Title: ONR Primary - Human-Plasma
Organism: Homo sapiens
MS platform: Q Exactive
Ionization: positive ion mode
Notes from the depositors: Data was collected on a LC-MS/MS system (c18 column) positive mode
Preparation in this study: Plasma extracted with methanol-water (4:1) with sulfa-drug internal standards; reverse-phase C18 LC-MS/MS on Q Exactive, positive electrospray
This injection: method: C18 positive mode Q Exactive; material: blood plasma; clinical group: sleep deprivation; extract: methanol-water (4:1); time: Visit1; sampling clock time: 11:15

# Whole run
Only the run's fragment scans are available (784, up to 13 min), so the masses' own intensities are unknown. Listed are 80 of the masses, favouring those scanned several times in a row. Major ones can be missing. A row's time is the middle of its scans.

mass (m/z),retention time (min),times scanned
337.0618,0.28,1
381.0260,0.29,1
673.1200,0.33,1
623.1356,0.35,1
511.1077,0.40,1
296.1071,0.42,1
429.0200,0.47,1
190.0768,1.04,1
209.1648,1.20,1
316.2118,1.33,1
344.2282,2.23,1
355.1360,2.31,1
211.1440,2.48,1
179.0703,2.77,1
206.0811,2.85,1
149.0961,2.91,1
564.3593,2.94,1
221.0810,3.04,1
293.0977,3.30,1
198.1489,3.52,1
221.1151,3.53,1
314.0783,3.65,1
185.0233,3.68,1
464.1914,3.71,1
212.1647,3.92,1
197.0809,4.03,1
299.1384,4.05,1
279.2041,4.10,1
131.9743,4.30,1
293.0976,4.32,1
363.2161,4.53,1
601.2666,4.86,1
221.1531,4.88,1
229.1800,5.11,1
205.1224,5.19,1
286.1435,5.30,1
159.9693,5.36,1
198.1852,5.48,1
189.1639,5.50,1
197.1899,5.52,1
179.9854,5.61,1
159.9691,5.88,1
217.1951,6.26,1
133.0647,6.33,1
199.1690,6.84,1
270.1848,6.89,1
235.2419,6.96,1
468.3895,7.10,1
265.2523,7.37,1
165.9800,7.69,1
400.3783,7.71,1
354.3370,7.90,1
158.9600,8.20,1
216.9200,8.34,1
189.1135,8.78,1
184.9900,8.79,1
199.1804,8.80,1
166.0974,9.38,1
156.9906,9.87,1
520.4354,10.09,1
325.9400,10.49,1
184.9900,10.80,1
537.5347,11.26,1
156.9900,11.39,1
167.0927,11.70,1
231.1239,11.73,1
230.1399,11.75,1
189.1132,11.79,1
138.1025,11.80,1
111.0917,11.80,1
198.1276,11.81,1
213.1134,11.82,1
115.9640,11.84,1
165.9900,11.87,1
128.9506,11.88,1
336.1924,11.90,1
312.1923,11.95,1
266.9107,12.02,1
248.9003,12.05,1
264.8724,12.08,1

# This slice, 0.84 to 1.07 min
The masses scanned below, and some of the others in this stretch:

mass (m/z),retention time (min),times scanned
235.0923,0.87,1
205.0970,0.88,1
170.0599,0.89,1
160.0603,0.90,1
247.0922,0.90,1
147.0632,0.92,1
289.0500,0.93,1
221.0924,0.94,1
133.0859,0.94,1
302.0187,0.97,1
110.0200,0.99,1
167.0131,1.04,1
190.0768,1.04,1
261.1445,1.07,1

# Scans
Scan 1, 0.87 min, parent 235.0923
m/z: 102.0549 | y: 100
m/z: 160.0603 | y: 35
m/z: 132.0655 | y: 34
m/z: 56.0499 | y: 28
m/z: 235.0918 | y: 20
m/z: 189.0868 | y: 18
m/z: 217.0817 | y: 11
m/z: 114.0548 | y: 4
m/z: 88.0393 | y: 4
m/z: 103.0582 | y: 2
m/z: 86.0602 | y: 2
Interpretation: [M+H]+ of C8H14N2O6, probably Ethylenediaminetriacetic acid, O=C(O)CNCCN(CC(=O)O)CC(=O)O. Confidence 0.71. Class: Carboxylic acids and derivatives.
Chance of each structure for C8H14N2O6 [M+H]+:
Ethylenediaminetriacetic acid, O=C(O)CNCCN(CC(=O)O)CC(=O)O 0.71
none of these 0.29
Assigned peaks:
235.0918 C8H15N2O6+ precursor
217.0817 C8H13N2O5+ (loss of H2O)
189.0868 C7H13N2O4+ (loss of CH2O2)
160.0603 C6H10NO4+ (*CCN(CC(=O)O)CC(=O)O)
132.0655 C5H10NO3+ (loss of C3H5NO3)
114.0548 C5H8NO2+ (loss of C3H7NO4)
102.0549 C4H8NO2+ (*CCNCC(=O)O)
56.0499 C3H6N+ (loss of C5H9NO6)

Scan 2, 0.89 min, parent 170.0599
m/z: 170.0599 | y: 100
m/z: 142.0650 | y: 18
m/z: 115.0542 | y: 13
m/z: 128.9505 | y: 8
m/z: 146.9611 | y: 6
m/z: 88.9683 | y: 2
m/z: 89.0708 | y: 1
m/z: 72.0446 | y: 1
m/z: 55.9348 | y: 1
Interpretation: Tentatively Indoleacrylic acid, O=C(O)C=Cc1c[nH]c2ccccc12 (C11H9NO2, [M+H-H2O]+). Confidence 0.63.
Chance of each structure for C11H9NO2 [M+H-H2O]+:
Indoleacrylic acid, O=C(O)C=Cc1c[nH]c2ccccc12 0.63
3-amino-2-naphthoic acid, Nc1cc2ccccc2cc1C(=O)O 0.11
none of these 0.26
Assigned peaks:
170.0599 C11H8NO+ precursor
142.0650 C10H8N+ (loss of CO)
115.0542 C9H7+ (loss of C2HNO)

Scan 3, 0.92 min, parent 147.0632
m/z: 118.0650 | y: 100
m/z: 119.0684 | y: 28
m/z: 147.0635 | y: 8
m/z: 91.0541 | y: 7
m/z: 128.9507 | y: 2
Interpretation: No annotation.

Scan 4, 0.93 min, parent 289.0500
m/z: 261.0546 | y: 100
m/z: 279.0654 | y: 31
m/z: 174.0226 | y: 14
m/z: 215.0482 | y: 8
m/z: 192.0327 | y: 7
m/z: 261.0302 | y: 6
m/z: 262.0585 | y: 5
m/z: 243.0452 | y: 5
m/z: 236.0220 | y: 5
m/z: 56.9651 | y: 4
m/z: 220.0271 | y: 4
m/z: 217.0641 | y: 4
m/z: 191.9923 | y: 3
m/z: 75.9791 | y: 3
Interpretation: Best ion formula, uncertain: C18H9O4+. This scan alone may not settle the call. Confidence 0.70.
Assigned peaks:
261.0546 C17H9O3+ (loss of CO)

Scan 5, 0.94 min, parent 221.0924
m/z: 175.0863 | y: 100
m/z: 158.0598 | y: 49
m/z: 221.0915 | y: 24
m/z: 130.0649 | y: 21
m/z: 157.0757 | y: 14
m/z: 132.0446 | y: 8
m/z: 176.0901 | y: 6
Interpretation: Tentatively Oxindolylalanine, NC(CC1C(=O)Nc2ccccc21)C(=O)O (C11H12N2O3, [M+H]+). Confidence 0.64. Class: Indoles and derivatives.
Chance of each structure for C11H12N2O3 [M+H]+:
Oxindolylalanine, NC(CC1C(=O)Nc2ccccc21)C(=O)O 0.64
O=C(O)C1CC2c3ccccc3NOC2N1 0.04
2-(3-amino-2-oxo-3,4-dihydro-1H-quinolin-4-yl)acetic acid, NC1C(=O)Nc2ccccc2C1CC(=O)O 0.04
O=C(O)C1CC2(O)c3ccccc3NC2N1 0.03
none of these 0.25
Assigned peaks:
221.0915 C11H13N2O3+ precursor
175.0863 C10H11N2O+ (loss of CH2O2)
158.0598 C10H8NO+ (loss of CH5NO2)
157.0757 C10H9N2+ (loss of CH2O2 + H2O)
132.0446 C8H6NO+ (loss of C3H7NO2)
130.0649 C9H8N+ (loss of C2H5NO3)

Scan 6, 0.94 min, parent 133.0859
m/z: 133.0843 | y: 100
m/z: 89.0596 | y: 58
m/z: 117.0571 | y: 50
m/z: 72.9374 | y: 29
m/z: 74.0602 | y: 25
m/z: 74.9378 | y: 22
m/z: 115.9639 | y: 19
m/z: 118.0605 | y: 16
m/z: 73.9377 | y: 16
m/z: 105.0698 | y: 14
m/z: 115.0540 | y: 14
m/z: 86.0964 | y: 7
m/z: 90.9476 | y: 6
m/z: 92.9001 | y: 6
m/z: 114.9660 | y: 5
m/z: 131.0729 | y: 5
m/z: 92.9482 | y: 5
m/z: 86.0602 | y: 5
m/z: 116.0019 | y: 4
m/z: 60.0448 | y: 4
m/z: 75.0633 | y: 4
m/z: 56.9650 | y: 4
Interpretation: Low-mass fragments fit 89.0596 C4H9O2+, 86.0602 C4H8NO+, 74.0602 C3H8NO+, 60.0448 C2H6NO+.

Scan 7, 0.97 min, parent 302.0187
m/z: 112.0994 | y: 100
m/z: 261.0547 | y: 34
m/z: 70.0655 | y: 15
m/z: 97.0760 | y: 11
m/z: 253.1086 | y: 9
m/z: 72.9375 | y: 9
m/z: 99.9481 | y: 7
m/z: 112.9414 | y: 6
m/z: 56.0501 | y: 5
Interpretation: Low-mass fragments fit 97.0760 C5H9N2+, 70.0655 C4H8N+, 56.0501 C3H6N+.

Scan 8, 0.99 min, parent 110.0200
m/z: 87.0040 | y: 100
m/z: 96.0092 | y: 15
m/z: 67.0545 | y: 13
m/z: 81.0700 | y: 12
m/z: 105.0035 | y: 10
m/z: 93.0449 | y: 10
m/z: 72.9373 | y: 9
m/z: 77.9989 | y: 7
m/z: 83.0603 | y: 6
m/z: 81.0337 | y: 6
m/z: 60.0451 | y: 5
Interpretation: Likely inorganic or metal-containing ion. This scan alone may not settle the call. Confidence 0.90.

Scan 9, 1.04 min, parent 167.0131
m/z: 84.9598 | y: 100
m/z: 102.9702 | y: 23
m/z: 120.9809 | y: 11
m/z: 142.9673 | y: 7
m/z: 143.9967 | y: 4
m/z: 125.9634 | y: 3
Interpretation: Likely inorganic or metal-containing ion. Confidence 0.80.

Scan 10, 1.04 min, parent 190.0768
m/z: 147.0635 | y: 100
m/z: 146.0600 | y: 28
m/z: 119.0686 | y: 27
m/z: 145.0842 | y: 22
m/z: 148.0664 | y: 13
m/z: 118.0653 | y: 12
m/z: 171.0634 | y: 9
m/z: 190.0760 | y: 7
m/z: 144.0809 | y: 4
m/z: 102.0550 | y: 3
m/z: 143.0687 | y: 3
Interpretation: Likely siloxane background ion. Confidence 0.95.

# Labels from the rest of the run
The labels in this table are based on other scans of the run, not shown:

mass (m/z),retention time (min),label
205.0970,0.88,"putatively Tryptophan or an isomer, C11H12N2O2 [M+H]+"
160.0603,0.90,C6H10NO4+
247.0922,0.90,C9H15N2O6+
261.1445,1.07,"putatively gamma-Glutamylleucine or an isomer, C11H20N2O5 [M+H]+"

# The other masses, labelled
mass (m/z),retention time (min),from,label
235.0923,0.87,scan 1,"likely Ethylenediaminetriacetic acid, C8H14N2O6 [M+H]+"
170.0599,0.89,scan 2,"tentatively Indoleacrylic acid, C11H9NO2 [M+H-H2O]+"
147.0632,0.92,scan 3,no label
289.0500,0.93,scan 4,tentatively C18H9O4+
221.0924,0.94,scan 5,"tentatively Oxindolylalanine, C11H12N2O3 [M+H]+"
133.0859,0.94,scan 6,no label
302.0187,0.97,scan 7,no label
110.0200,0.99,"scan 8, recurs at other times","probably an inorganic or metal-containing ion (perhaps background, or a peak's tail)"
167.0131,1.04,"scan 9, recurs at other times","probably an inorganic or metal-containing ion (perhaps background, or a peak's tail)"
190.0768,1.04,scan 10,probably a siloxane background ion